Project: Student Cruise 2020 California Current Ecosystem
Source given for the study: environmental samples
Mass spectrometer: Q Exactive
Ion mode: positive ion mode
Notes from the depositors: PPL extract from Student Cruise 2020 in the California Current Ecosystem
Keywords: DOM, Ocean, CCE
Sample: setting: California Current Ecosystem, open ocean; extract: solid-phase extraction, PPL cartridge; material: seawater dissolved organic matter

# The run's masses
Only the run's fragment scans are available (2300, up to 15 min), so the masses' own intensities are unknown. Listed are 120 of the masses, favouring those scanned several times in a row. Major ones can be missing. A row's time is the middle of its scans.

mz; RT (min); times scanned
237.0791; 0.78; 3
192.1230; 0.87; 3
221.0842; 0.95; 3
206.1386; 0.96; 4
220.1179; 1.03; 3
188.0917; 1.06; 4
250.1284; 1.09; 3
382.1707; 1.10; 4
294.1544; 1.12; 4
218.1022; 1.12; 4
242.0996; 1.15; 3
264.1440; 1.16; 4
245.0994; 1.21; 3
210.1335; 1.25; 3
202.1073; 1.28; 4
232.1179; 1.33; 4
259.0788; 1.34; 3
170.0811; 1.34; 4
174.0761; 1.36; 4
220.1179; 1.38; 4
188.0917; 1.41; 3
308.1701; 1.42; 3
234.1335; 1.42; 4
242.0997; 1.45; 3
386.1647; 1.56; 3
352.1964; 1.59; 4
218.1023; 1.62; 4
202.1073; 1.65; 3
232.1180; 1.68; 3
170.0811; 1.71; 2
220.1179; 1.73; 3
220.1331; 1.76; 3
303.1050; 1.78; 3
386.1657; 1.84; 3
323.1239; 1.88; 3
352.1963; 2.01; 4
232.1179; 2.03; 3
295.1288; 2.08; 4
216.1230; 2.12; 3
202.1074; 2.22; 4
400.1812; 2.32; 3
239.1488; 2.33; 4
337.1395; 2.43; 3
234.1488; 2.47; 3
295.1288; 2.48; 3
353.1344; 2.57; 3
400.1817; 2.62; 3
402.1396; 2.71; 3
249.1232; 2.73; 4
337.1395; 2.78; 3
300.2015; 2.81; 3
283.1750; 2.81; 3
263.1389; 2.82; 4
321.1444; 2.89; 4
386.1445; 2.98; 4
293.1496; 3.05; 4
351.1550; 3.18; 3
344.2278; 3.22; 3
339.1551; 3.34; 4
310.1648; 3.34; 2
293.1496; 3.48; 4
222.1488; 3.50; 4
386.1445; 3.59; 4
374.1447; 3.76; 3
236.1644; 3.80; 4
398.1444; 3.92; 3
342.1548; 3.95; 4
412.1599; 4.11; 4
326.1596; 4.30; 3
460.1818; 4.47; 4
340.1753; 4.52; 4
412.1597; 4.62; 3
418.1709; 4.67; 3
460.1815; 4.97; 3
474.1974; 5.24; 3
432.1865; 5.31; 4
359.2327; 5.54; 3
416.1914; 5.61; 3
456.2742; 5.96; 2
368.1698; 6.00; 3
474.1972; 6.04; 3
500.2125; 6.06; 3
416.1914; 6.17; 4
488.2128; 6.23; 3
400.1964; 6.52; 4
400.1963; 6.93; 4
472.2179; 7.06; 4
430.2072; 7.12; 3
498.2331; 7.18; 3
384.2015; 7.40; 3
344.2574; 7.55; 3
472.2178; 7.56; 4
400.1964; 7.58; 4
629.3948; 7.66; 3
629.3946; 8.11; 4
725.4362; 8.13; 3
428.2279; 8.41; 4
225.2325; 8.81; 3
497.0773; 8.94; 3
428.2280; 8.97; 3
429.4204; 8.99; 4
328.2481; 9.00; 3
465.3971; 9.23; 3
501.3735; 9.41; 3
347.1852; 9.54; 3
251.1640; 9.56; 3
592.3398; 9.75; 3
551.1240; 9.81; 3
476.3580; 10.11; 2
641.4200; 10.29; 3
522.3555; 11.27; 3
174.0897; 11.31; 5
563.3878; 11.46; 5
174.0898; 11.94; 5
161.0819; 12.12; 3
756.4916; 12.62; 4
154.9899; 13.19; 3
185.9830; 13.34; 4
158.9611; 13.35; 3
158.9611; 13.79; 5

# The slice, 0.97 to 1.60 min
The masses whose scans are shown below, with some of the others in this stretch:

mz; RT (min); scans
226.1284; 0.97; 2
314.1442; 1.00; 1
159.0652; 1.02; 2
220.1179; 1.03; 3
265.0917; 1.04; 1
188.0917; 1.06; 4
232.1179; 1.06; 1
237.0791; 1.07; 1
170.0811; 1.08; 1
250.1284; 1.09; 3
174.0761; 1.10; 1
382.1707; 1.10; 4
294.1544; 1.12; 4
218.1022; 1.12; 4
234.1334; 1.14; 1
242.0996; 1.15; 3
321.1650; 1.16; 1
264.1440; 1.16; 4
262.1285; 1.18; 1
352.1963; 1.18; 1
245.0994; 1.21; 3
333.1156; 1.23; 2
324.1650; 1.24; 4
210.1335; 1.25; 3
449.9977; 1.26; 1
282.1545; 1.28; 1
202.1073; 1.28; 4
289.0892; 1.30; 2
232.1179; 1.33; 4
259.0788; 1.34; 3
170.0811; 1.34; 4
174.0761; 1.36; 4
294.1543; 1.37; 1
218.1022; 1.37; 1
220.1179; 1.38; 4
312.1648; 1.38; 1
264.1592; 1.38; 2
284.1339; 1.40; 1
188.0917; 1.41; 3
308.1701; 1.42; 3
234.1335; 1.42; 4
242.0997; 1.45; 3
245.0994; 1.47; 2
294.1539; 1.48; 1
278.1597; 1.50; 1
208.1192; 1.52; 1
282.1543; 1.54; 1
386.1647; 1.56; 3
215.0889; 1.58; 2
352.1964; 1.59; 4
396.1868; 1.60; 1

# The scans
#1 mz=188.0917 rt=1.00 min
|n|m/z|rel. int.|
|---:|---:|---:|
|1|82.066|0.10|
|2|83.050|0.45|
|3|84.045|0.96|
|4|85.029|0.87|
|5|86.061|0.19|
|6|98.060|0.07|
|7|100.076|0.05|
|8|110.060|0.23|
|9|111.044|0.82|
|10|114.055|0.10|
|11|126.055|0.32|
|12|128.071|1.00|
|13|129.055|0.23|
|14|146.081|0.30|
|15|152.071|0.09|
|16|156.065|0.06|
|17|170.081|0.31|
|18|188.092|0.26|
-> The ion is C8H14NO4+. Class: Organooxygen compounds. May be an in-source fragment.
Assigned peaks:
- m/z 82.066 C5H8N+
- m/z 83.050 C5H7O+
- m/z 84.045 C4H6NO+
- m/z 85.029 C4H5O2+
- m/z 86.061 C4H8NO+
- m/z 98.060 C5H8NO+ loss of C3H6O3
- m/z 100.076 C5H10NO+ loss of C3H4O3
- m/z 110.060 C6H8NO+ loss of C2H6O3
- m/z 111.044 C6H7O2+ loss of C2H7NO2
- m/z 114.055 C5H8NO2+ loss of C3H6O2
- m/z 126.055 C6H8NO2+ loss of C2H6O2
- m/z 128.071 C6H10NO2+ loss of C2H4O2
- m/z 129.055 C6H9O3+ loss of C2H5NO
- m/z 146.081 C6H12NO3+ loss of C2H2O
- m/z 152.071 C8H10NO2+ loss of 2 H2O
- m/z 156.065 C7H10NO3+ loss of CH4O
- m/z 170.081 C8H12NO3+ loss of H2O
- m/z 188.092 C8H14NO4+ precursor

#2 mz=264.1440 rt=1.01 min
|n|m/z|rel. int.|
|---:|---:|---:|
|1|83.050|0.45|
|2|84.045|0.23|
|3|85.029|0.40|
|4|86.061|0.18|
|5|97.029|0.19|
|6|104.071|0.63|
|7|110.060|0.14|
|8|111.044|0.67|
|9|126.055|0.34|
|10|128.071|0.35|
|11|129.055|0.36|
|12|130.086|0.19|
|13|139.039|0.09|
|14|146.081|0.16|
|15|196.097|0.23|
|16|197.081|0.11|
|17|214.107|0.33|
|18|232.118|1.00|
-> Likely formula C11H21NO6 ([M+H]+, ion C11H22NO6+). Class: Organooxygen compounds.
Assigned peaks:
- m/z 83.050 C5H7O+
- m/z 84.045 C4H6NO+
- m/z 85.029 C4H5O2+
- m/z 86.061 C4H8NO+
- m/z 97.029 C5H5O2+
- m/z 104.071 C4H10NO2+
- m/z 110.060 C6H8NO+
- m/z 111.044 C6H7O2+
- m/z 126.055 C6H8NO2+
- m/z 128.071 C6H10NO2+
- m/z 129.055 C6H9O3+
- m/z 130.086 C6H12NO2+
- m/z 139.039 C7H7O3+
- m/z 146.081 C6H12NO3+
- m/z 196.097 C10H14NO3+
- m/z 197.081 C10H13O4+
- m/z 214.107 C10H16NO4+
- m/z 232.118 C10H18NO5+ loss of CH4O

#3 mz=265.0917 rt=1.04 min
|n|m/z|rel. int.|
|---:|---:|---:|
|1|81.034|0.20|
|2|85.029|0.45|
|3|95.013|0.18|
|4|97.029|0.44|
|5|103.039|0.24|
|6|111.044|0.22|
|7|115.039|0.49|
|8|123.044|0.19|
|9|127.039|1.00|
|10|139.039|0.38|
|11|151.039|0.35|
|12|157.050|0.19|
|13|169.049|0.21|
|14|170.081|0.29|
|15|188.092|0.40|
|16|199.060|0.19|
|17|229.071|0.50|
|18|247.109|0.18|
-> The ion is C10H17O8+.
Assigned peaks:
- m/z 81.034 C5H5O+
- m/z 85.029 C4H5O2+
- m/z 95.013 C5H3O2+
- m/z 97.029 C5H5O2+
- m/z 103.039 C4H7O3+
- m/z 111.044 C6H7O2+
- m/z 115.039 C5H7O3+
- m/z 123.044 C7H7O2+
- m/z 127.039 C6H7O3+
- m/z 139.039 C7H7O3+
- m/z 151.039 C8H7O3+
- m/z 157.050 C7H9O4+
- m/z 169.049 C8H9O4+
- m/z 199.060 C9H11O5+
- m/z 229.071 C10H13O6+ loss of 2 H2O

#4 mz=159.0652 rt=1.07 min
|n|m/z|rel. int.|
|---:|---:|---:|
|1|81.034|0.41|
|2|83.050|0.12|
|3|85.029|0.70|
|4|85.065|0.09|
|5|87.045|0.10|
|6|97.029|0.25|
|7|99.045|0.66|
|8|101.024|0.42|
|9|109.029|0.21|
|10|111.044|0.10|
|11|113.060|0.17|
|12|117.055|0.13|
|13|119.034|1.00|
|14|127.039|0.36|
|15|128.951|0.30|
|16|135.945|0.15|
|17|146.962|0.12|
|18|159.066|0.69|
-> The ion is C7H11O4+. May be an in-source fragment.
Assigned peaks:
- m/z 81.034 C5H5O+ loss of C2H6O3
- m/z 83.050 C5H7O+ loss of C2H4O3
- m/z 85.029 C4H5O2+ loss of C3H6O2
- m/z 85.065 C5H9O+ loss of C2H2O3
- m/z 87.045 C4H7O2+ loss of C3H4O2
- m/z 97.029 C5H5O2+ loss of C2H6O2
- m/z 99.045 C5H7O2+ loss of C2H4O2
- m/z 101.024 C4H5O3+ loss of C3H6O
- m/z 109.029 C6H5O2+
- m/z 111.044 C6H7O2+ loss of CH4O2
- m/z 113.060 C6H9O2+ loss of CH2O2
- m/z 117.055 C5H9O3+ loss of C2H2O
- m/z 119.034 C4H7O4+ loss of C3H4
- m/z 127.039 C6H7O3+ loss of CH4O
- m/z 159.066 C7H11O4+ precursor

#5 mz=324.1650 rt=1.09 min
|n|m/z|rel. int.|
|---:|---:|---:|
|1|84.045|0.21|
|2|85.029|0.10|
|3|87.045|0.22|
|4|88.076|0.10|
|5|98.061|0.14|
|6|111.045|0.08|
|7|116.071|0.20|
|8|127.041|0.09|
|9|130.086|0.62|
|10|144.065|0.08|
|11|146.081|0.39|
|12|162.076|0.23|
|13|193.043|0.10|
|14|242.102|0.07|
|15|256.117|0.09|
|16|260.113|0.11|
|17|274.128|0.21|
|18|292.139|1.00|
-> Likely formula C13H25NO8 ([M+H]+, ion C13H26NO8+). Class: Organooxygen compounds.
Assigned peaks:
- m/z 84.045 C4H6NO+
- m/z 85.029 C4H5O2+
- m/z 87.045 C4H7O2+
- m/z 88.076 C4H10NO+
- m/z 98.061 C5H8NO+
- m/z 111.045 C6H7O2+
- m/z 116.071 C5H10NO2+
- m/z 130.086 C6H12NO2+
- m/z 144.065 C6H10NO3+
- m/z 146.081 C6H12NO3+
- m/z 162.076 C6H12NO4+
- m/z 242.102 C11H16NO5+
- m/z 260.113 C11H18NO6+
- m/z 292.139 C12H22NO7+ loss of CH4O

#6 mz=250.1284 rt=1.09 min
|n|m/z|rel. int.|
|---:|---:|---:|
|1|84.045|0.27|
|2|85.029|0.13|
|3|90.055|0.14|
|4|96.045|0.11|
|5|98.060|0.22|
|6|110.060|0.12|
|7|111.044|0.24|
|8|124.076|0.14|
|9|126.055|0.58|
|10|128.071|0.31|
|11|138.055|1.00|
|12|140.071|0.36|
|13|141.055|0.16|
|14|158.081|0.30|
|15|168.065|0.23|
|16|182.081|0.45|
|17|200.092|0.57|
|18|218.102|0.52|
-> Likely formula C10H19NO6 ([M+H]+, ion C10H20NO6+). Class: Organooxygen compounds.
Assigned peaks:
- m/z 84.045 C4H6NO+
- m/z 85.029 C4H5O2+
- m/z 90.055 C3H8NO2+
- m/z 96.045 C5H6NO+
- m/z 98.060 C5H8NO+
- m/z 110.060 C6H8NO+
- m/z 111.044 C6H7O2+
- m/z 124.076 C7H10NO+
- m/z 126.055 C6H8NO2+
- m/z 128.071 C6H10NO2+
- m/z 138.055 C7H8NO2+
- m/z 140.071 C7H10NO2+
- m/z 141.055 C7H9O3+
- m/z 158.081 C7H12NO3+ loss of C3H8O3
- m/z 168.065 C8H10NO3+
- m/z 182.081 C9H12NO3+
- m/z 200.092 C9H14NO4+
- m/z 218.102 C9H16NO5+ loss of CH4O

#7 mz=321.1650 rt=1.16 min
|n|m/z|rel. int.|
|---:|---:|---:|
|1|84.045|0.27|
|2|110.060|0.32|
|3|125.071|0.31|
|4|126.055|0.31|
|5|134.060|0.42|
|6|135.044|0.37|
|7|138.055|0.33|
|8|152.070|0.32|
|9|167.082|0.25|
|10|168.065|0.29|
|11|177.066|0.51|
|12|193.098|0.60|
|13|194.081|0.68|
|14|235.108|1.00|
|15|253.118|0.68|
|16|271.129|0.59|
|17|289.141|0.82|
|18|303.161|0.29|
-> Likely formula C13H24N2O7 ([M+H]+, ion C13H25N2O7+).
Assigned peaks:
- m/z 84.045 C4H6NO+
- m/z 110.060 C6H8NO+
- m/z 125.071 C6H9N2O+
- m/z 126.055 C6H8NO2+
- m/z 134.060 C8H8NO+
- m/z 135.044 C8H7O2+
- m/z 138.055 C7H8NO2+
- m/z 152.070 C8H10NO2+
- m/z 167.082 C8H11N2O2+
- m/z 168.065 C8H10NO3+
- m/z 193.098 C10H13N2O2+
- m/z 194.081 C10H12NO3+
- m/z 235.108 C12H15N2O3+
- m/z 253.118 C12H17N2O4+
- m/z 271.129 C12H19N2O5+
- m/z 289.141 C12H21N2O6+ loss of CH4O

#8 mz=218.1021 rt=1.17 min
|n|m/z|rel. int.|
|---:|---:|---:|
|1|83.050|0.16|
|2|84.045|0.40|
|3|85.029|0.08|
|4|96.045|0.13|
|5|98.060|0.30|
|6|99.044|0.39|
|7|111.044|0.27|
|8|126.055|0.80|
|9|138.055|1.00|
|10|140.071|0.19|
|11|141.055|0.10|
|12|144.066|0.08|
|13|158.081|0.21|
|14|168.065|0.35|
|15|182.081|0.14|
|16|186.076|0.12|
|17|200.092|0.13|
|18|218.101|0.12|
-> The ion is C9H16NO5+.
Assigned peaks:
- m/z 83.050 C5H7O+
- m/z 84.045 C4H6NO+
- m/z 85.029 C4H5O2+
- m/z 96.045 C5H6NO+
- m/z 98.060 C5H8NO+
- m/z 99.044 C5H7O2+
- m/z 111.044 C6H7O2+
- m/z 126.055 C6H8NO2+ loss of C3H8O3
- m/z 138.055 C7H8NO2+
- m/z 140.071 C7H10NO2+ loss of C2H6O3
- m/z 141.055 C7H9O3+ loss of C2H7NO2
- m/z 144.066 C6H10NO3+ loss of C3H6O2
- m/z 158.081 C7H12NO3+ loss of C2H4O2
- m/z 168.065 C8H10NO3+
- m/z 182.081 C9H12NO3+ loss of 2 H2O
- m/z 186.076 C8H12NO4+ loss of CH4O
- m/z 200.092 C9H14NO4+ loss of H2O
- m/z 218.101 C9H16NO5+ precursor

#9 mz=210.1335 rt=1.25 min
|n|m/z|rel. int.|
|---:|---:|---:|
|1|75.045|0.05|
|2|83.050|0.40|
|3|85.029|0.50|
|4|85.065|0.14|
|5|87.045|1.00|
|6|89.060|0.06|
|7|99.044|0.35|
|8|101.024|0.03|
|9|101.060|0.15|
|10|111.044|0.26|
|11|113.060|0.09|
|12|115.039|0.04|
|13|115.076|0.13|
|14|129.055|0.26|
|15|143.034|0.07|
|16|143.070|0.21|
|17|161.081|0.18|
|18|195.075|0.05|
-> The ion is C8H20NO5+. Class: Organooxygen compounds.
Assigned peaks:
- m/z 75.045 C3H7O2+
- m/z 83.050 C5H7O+
- m/z 85.029 C4H5O2+
- m/z 85.065 C5H9O+
- m/z 87.045 C4H7O2+
- m/z 89.060 C4H9O2+
- m/z 99.044 C5H7O2+
- m/z 101.060 C5H9O2+
- m/z 111.044 C6H7O2+
- m/z 113.060 C6H9O2+
- m/z 115.076 C6H11O2+
- m/z 129.055 C6H9O3+
- m/z 143.070 C7H11O3+
- m/z 161.081 C7H13O4+

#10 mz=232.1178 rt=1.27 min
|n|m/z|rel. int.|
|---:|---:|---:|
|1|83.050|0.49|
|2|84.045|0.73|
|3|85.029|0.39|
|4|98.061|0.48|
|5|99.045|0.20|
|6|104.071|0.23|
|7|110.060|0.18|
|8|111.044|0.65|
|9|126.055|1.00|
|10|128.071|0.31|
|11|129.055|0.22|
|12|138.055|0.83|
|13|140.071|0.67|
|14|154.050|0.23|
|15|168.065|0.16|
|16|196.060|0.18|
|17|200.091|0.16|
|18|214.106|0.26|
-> The ion is C10H18NO5+.
Assigned peaks:
- m/z 83.050 C5H7O+
- m/z 84.045 C4H6NO+
- m/z 85.029 C4H5O2+
- m/z 98.061 C5H8NO+
- m/z 99.045 C5H7O2+
- m/z 104.071 C4H10NO2+
- m/z 110.060 C6H8NO+
- m/z 111.044 C6H7O2+
- m/z 126.055 C6H8NO2+
- m/z 128.071 C6H10NO2+
- m/z 129.055 C6H9O3+
- m/z 138.055 C7H8NO2+
- m/z 140.071 C7H10NO2+ loss of C3H8O3
- m/z 154.050 C7H8NO3+
- m/z 168.065 C8H10NO3+
- m/z 200.091 C9H14NO4+ loss of CH4O

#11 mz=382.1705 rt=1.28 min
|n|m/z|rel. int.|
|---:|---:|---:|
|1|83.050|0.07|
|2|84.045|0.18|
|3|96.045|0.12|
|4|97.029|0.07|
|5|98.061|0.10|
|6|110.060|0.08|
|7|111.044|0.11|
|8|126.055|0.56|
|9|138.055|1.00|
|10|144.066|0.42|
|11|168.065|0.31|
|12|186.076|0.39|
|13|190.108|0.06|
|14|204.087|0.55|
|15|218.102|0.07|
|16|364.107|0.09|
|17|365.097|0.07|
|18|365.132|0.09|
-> Likely formula C15H27NO10 ([M+H]+, ion C15H28NO10+). Class: Organooxygen compounds.
Assigned peaks:
- m/z 83.050 C5H7O+
- m/z 84.045 C4H6NO+
- m/z 96.045 C5H6NO+
- m/z 97.029 C5H5O2+
- m/z 98.061 C5H8NO+
- m/z 110.060 C6H8NO+
- m/z 111.044 C6H7O2+
- m/z 126.055 C6H8NO2+
- m/z 138.055 C7H8NO2+
- m/z 144.066 C6H10NO3+
- m/z 168.065 C8H10NO3+
- m/z 186.076 C8H12NO4+
- m/z 190.108 C8H16NO4+
- m/z 204.087 C8H14NO5+
- m/z 218.102 C9H16NO5+

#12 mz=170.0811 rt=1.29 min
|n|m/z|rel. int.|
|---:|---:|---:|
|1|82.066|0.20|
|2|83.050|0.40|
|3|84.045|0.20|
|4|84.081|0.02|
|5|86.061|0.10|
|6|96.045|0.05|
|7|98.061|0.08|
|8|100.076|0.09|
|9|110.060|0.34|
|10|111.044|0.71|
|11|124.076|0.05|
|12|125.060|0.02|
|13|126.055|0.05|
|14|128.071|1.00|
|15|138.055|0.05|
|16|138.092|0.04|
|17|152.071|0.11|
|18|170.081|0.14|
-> The ion is C8H12NO3+. May be an in-source fragment.
Assigned peaks:
- m/z 82.066 C5H8N+ loss of C3H4O3
- m/z 83.050 C5H7O+ loss of C3H5NO2
- m/z 84.045 C4H6NO+ loss of C4H6O2
- m/z 86.061 C4H8NO+ loss of C4H4O2
- m/z 96.045 C5H6NO+ loss of C3H6O2
- m/z 98.061 C5H8NO+ loss of C3H4O2
- m/z 100.076 C5H10NO+ loss of C3H2O2
- m/z 110.060 C6H8NO+ loss of C2H4O2
- m/z 111.044 C6H7O2+ loss of C2H5NO
- m/z 124.076 C7H10NO+ loss of CH2O2
- m/z 126.055 C6H8NO2+ loss of C2H4O
- m/z 128.071 C6H10NO2+ loss of C2H2O
- m/z 138.055 C7H8NO2+ loss of CH4O
- m/z 152.071 C8H10NO2+ loss of H2O
- m/z 170.081 C8H12NO3+ precursor

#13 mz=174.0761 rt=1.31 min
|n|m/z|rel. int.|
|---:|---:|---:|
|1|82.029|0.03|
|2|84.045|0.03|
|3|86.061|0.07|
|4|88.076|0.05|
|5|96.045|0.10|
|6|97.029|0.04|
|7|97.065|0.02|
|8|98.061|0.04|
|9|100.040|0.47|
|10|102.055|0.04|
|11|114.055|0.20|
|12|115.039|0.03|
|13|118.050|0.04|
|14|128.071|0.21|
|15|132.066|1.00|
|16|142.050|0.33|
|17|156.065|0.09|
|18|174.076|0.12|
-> Likely formula C7H11NO4 ([M+H]+, ion C7H12NO4+).
Assigned peaks:
- m/z 86.061 C4H8NO+ loss of C3H4O3
- m/z 88.076 C4H10NO+ loss of C3H2O3
- m/z 96.045 C5H6NO+ loss of C2H6O3
- m/z 97.029 C5H5O2+ loss of C2H7NO2
- m/z 100.040 C4H6NO2+ loss of C3H6O2
- m/z 114.055 C5H8NO2+ loss of C2H4O2
- m/z 128.071 C6H10NO2+ loss of CH2O2
- m/z 132.066 C5H10NO3+ loss of C2H2O
- m/z 142.050 C6H8NO3+ loss of CH4O
- m/z 156.065 C7H10NO3+ loss of H2O
- m/z 174.076 C7H12NO4+ precursor

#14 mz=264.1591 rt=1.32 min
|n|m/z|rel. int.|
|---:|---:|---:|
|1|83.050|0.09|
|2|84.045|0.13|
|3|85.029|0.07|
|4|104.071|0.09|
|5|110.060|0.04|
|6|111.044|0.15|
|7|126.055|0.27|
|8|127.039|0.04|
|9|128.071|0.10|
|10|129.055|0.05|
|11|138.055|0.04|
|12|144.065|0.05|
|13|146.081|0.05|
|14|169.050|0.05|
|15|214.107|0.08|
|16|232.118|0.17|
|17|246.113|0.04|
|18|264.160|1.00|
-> The ion is C15H22NO3+.
Assigned peaks:
- m/z 83.050 C5H7O+
- m/z 84.045 C4H6NO+
- m/z 85.029 C4H5O2+
- m/z 104.071 C4H10NO2+
- m/z 110.060 C6H8NO+
- m/z 111.044 C6H7O2+
- m/z 126.055 C6H8NO2+
- m/z 127.039 C6H7O3+
- m/z 128.071 C6H10NO2+
- m/z 129.055 C6H9O3+
- m/z 138.055 C7H8NO2+
- m/z 144.065 C6H10NO3+
- m/z 146.081 C6H12NO3+
- m/z 264.160 C15H22NO3+ precursor

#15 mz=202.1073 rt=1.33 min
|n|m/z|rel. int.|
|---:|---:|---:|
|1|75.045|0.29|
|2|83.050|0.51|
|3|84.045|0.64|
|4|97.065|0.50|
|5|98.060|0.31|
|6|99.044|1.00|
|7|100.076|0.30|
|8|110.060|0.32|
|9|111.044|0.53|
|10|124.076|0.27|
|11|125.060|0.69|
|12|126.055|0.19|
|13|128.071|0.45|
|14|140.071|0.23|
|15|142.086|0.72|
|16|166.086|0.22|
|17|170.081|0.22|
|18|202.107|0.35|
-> The ion is C9H16NO4+. May be an in-source fragment.
Assigned peaks:
- m/z 75.045 C3H7O2+
- m/z 83.050 C5H7O+
- m/z 84.045 C4H6NO+
- m/z 97.065 C6H9O+
- m/z 98.060 C5H8NO+
- m/z 99.044 C5H7O2+
- m/z 100.076 C5H10NO+
- m/z 110.060 C6H8NO+ loss of C3H8O3
- m/z 111.044 C6H7O2+ loss of C3H9NO2
- m/z 124.076 C7H10NO+ loss of C2H6O3
- m/z 125.060 C7H9O2+ loss of C2H7NO2
- m/z 126.055 C6H8NO2+ loss of C3H8O2
- m/z 128.071 C6H10NO2+ loss of C3H6O2
- m/z 140.071 C7H10NO2+ loss of C2H6O2
- m/z 142.086 C7H12NO2+ loss of C2H4O2
- m/z 166.086 C9H12NO2+ loss of 2 H2O
- m/z 170.081 C8H12NO3+ loss of CH4O
- m/z 202.107 C9H16NO4+ precursor

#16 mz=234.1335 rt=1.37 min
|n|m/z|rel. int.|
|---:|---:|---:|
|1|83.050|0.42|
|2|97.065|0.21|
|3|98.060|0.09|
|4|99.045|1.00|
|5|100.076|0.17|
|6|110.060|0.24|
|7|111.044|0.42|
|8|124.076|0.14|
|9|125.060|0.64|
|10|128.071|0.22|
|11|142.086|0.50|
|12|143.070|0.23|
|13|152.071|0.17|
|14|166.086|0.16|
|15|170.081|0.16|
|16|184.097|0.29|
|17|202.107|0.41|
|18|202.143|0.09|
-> Tentatively N-(4-hydroxy-2,5-dimethoxy-6-methyloxan-3-yl)acetamide, COC1OC(C)C(OC)C(O)C1NC(C)=O or a related isomer (C10H19NO5, [M+H]+). Class: Organooxygen compounds.
Assigned peaks:
- m/z 83.050 C5H7O+
- m/z 97.065 C6H9O+
- m/z 98.060 C5H8NO+
- m/z 99.045 C5H7O2+
- m/z 100.076 C5H10NO+
- m/z 110.060 C6H8NO+
- m/z 111.044 C6H7O2+
- m/z 124.076 C7H10NO+
- m/z 125.060 C7H9O2+
- m/z 128.071 C6H10NO2+
- m/z 142.086 C7H12NO2+ loss of C3H8O3
- m/z 143.070 C7H11O3+ loss of C3H9NO2
- m/z 152.071 C8H10NO2+
- m/z 166.086 C9H12NO2+
- m/z 170.081 C8H12NO3+
- m/z 184.097 C9H14NO3+
- m/z 202.107 C9H16NO4+ loss of CH4O

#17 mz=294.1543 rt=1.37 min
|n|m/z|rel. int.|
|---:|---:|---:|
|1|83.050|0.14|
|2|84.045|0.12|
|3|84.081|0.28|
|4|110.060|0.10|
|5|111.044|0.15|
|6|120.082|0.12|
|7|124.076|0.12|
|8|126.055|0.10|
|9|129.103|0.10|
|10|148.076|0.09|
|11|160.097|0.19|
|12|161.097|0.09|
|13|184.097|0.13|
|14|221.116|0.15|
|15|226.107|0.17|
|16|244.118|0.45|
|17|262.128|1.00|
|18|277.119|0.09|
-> Likely formula C12H23NO7 ([M+H]+, ion C12H24NO7+).
Assigned peaks:
- m/z 83.050 C5H7O+
- m/z 84.045 C4H6NO+
- m/z 84.081 C5H10N+
- m/z 110.060 C6H8NO+
- m/z 111.044 C6H7O2+
- m/z 120.082 C8H10N+
- m/z 124.076 C7H10NO+
- m/z 126.055 C6H8NO2+
- m/z 148.076 C9H10NO+
- m/z 160.097 C7H14NO3+
- m/z 161.097 C11H13O+
- m/z 184.097 C9H14NO3+
- m/z 226.107 C11H16NO4+
- m/z 244.118 C11H18NO5+
- m/z 262.128 C11H20NO6+ loss of CH4O

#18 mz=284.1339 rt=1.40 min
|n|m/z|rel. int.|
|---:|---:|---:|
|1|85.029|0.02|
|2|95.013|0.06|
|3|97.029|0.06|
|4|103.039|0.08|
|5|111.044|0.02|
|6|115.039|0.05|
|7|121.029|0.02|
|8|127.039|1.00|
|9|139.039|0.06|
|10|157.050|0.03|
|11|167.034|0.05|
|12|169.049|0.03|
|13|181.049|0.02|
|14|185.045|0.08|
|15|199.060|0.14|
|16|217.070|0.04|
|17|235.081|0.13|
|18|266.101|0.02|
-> Likely formula C10H18O8 ([M+NH4]+, ion C10H22NO8+). Class: Organooxygen compounds.
Assigned peaks:
- m/z 95.013 C5H3O2+
- m/z 97.029 C5H5O2+
- m/z 103.039 C4H7O3+
- m/z 115.039 C5H7O3+
- m/z 127.039 C6H7O3+
- m/z 139.039 C7H7O3+
- m/z 167.034 C8H7O4+
- m/z 185.045 C8H9O5+
- m/z 199.060 C9H11O5+
- m/z 235.081 C9H15O7+
Possible structures for C10H18O8 [M+NH4]+ (probability):
- 16% COC(=O)C1(OC)CC(O)C(O)C(C(O)CO)O1 (in silico)
- 4% COC1(C(=O)O)CC(O)CC(C(O)C(O)CO)O1
- 80% not listed

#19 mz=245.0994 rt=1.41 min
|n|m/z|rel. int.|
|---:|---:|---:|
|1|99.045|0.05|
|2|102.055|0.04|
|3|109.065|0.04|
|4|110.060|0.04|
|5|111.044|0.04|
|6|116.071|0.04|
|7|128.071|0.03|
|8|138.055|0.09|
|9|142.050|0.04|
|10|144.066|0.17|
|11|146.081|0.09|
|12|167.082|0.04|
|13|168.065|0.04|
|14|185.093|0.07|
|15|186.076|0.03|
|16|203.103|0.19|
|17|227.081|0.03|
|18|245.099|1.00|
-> Best ion formula, uncertain: C9H18NaO6+. This scan alone may not settle the call.

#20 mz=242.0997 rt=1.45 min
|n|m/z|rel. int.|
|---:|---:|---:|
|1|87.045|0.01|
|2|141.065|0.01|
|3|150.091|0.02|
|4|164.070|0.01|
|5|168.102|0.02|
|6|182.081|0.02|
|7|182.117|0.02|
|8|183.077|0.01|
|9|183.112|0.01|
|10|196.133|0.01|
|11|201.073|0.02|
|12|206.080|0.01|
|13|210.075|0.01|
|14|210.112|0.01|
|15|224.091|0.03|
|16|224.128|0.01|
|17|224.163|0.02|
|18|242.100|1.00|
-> Best ion formula, uncertain: C9H17NNaO5+.
Assigned peaks:
- m/z 87.045 C4H7O2+
- m/z 150.091 C9H12NO+
- m/z 168.102 C9H14NO2+
- m/z 182.081 C9H12NO3+
- m/z 210.075 C8H13NNaO4+ loss of CH4O
- m/z 224.091 C9H15NNaO4+ loss of H2O
- m/z 242.100 C9H17NNaO5+ precursor

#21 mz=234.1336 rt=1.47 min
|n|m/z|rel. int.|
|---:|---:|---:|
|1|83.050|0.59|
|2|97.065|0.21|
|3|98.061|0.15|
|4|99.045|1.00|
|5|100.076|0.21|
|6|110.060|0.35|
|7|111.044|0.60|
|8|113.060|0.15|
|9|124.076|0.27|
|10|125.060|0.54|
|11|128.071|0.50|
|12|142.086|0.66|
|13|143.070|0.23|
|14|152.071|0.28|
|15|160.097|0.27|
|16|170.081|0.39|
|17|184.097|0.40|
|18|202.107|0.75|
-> Tentatively N-(4-hydroxy-2,5-dimethoxy-6-methyloxan-3-yl)acetamide, COC1OC(C)C(OC)C(O)C1NC(C)=O or a related isomer (C10H19NO5, [M+H]+). Class: Organooxygen compounds.
Assigned peaks:
- m/z 83.050 C5H7O+
- m/z 97.065 C6H9O+
- m/z 98.061 C5H8NO+
- m/z 99.045 C5H7O2+
- m/z 100.076 C5H10NO+
- m/z 110.060 C6H8NO+
- m/z 111.044 C6H7O2+
- m/z 113.060 C6H9O2+
- m/z 124.076 C7H10NO+
- m/z 125.060 C7H9O2+
- m/z 128.071 C6H10NO2+
- m/z 142.086 C7H12NO2+ loss of C3H8O3
- m/z 143.070 C7H11O3+ loss of C3H9NO2
- m/z 152.071 C8H10NO2+
- m/z 160.097 C7H14NO3+ loss of C3H6O2
- m/z 170.081 C8H12NO3+
- m/z 184.097 C9H14NO3+
- m/z 202.107 C9H16NO4+ loss of CH4O

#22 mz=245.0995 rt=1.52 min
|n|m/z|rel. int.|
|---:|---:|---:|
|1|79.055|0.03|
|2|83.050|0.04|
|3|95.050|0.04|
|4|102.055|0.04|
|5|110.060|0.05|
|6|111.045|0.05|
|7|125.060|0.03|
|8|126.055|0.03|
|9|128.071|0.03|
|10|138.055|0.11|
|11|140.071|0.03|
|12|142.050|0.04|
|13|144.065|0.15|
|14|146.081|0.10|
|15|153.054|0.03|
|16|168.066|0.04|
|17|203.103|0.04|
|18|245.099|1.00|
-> Low-mass fragments fit 168.066 C8H10NO3+, 140.071 C7H10NO2+, 138.055 C7H8NO2+, 128.071 C6H10NO2+, 126.055 C6H8NO2+, 110.060 C6H8NO+, 102.055 C4H8NO2+, 95.050 C6H7O+, 83.050 C5H7O+, 79.055 C6H7+.

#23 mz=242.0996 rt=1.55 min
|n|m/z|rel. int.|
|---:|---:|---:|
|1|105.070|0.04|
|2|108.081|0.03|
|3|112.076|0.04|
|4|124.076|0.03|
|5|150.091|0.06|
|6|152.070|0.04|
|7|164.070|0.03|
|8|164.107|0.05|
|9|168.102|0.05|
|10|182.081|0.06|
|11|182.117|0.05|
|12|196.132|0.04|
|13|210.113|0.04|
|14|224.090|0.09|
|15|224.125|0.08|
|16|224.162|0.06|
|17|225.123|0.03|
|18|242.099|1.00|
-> Best ion formula, uncertain: C9H17NNaO5+. This scan alone may not settle the call.
Assigned peaks:
- m/z 105.070 C8H9+
- m/z 108.081 C7H10N+
- m/z 112.076 C6H10NO+
- m/z 124.076 C7H10NO+
- m/z 150.091 C9H12NO+
- m/z 152.070 C8H10NO2+
- m/z 164.070 C7H11NNaO2+ loss of C2H6O3
- m/z 168.102 C9H14NO2+
- m/z 182.081 C9H12NO3+
- m/z 224.090 C9H15NNaO4+ loss of H2O
- m/z 242.099 C9H17NNaO5+ precursor

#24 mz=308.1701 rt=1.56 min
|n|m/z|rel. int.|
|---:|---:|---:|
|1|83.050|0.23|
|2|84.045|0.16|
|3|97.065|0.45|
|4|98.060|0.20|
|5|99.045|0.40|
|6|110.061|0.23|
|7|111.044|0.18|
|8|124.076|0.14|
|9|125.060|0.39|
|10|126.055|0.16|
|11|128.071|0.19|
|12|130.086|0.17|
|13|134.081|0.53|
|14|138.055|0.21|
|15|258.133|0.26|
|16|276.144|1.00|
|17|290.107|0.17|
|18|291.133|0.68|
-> Likely formula C13H25NO7 ([M+H]+, ion C13H26NO7+). This scan alone may not settle the call.
Assigned peaks:
- m/z 83.050 C5H7O+
- m/z 84.045 C4H6NO+
- m/z 97.065 C6H9O+
- m/z 98.060 C5H8NO+
- m/z 99.045 C5H7O2+
- m/z 110.061 C6H8NO+
- m/z 111.044 C6H7O2+
- m/z 124.076 C7H10NO+
- m/z 125.060 C7H9O2+
- m/z 126.055 C6H8NO2+
- m/z 128.071 C6H10NO2+
- m/z 130.086 C6H12NO2+
- m/z 134.081 C5H12NO3+
- m/z 138.055 C7H8NO2+
- m/z 276.144 C12H22NO6+ loss of CH4O

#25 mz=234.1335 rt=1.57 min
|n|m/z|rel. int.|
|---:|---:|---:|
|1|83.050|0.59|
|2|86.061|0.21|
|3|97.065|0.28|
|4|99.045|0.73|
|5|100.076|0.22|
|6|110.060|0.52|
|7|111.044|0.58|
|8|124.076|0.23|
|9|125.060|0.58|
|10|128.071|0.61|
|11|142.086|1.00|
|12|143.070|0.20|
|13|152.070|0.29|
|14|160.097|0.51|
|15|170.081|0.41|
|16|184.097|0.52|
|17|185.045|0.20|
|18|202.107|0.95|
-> Tentatively N-(4-hydroxy-2,5-dimethoxy-6-methyloxan-3-yl)acetamide, COC1OC(C)C(OC)C(O)C1NC(C)=O or a related isomer (C10H19NO5, [M+H]+). Class: Organooxygen compounds.
Assigned peaks:
- m/z 83.050 C5H7O+
- m/z 86.061 C4H8NO+
- m/z 97.065 C6H9O+
- m/z 99.045 C5H7O2+
- m/z 100.076 C5H10NO+
- m/z 110.060 C6H8NO+
- m/z 111.044 C6H7O2+
- m/z 124.076 C7H10NO+
- m/z 125.060 C7H9O2+
- m/z 128.071 C6H10NO2+
- m/z 142.086 C7H12NO2+ loss of C3H8O3
- m/z 143.070 C7H11O3+ loss of C3H9NO2
- m/z 152.070 C8H10NO2+
- m/z 160.097 C7H14NO3+ loss of C3H6O2
- m/z 170.081 C8H12NO3+
- m/z 184.097 C9H14NO3+
- m/z 202.107 C9H16NO4+ loss of CH4O

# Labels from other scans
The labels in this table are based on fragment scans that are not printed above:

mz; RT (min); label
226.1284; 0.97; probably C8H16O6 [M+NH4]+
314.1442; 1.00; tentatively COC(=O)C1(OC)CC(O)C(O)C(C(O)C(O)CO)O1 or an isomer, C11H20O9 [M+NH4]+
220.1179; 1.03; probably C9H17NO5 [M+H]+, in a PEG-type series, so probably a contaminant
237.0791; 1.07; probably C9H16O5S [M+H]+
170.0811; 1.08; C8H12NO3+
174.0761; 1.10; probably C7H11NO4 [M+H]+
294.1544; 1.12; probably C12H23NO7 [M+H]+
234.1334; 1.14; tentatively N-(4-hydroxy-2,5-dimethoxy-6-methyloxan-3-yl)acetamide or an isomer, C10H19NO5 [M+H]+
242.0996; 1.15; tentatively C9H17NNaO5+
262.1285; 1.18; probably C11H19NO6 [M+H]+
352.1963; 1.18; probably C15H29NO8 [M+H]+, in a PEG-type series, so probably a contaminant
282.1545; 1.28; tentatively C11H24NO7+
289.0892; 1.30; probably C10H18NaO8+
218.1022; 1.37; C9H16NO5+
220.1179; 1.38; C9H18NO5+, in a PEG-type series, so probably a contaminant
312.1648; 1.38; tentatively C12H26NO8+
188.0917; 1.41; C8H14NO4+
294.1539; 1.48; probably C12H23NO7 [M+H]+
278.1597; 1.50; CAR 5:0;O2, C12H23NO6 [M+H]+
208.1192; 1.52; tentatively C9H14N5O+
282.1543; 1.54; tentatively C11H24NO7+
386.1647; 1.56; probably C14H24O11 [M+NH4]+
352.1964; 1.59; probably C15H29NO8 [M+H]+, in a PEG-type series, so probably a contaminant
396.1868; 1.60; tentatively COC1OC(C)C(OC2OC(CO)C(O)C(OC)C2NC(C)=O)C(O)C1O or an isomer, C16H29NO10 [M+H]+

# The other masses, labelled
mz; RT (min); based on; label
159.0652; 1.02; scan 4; C7H11O4+
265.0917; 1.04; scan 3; C10H17O8+
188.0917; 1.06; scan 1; C8H14NO4+
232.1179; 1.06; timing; probably [M+H-H2O]+ of the molecule that gives 250.1284 (C10H19NO6)
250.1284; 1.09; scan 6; probably C10H19NO6 [M+H]+
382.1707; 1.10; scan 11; probably C15H27NO10 [M+H]+
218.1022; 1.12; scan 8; C9H16NO5+
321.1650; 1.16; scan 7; probably C13H24N2O7 [M+H]+
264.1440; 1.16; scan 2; probably C11H21NO6 [M+H]+, in a PEG-type series, so probably a contaminant
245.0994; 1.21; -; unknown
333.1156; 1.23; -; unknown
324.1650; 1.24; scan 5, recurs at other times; probably C13H25NO8 [M+H]+ (perhaps background, or a peak's tail)
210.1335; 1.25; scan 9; C8H20NO5+
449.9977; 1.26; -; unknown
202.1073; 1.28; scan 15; C9H16NO4+
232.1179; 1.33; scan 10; C10H18NO5+
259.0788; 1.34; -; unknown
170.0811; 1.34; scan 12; C8H12NO3+
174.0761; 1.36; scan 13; probably C7H11NO4 [M+H]+
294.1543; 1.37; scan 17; probably C12H23NO7 [M+H]+
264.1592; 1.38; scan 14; C15H22NO3+
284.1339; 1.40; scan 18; probably C10H18O8 [M+NH4]+
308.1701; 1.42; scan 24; probably C13H25NO7 [M+H]+, in a PEG-type series, so probably a contaminant
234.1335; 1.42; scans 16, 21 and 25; tentatively N-(4-hydroxy-2,5-dimethoxy-6-methyloxan-3-yl)acetamide or an isomer, C10H19NO5 [M+H]+
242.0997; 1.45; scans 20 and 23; tentatively C9H17NNaO5+
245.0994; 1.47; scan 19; tentatively C9H18NaO6+
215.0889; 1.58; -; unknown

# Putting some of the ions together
- At 1.09 min, 2 masses probably come from one molecule, C10H19NO6: 250.1284 [M+H]+ and 232.1179 [M+H-H2O]+.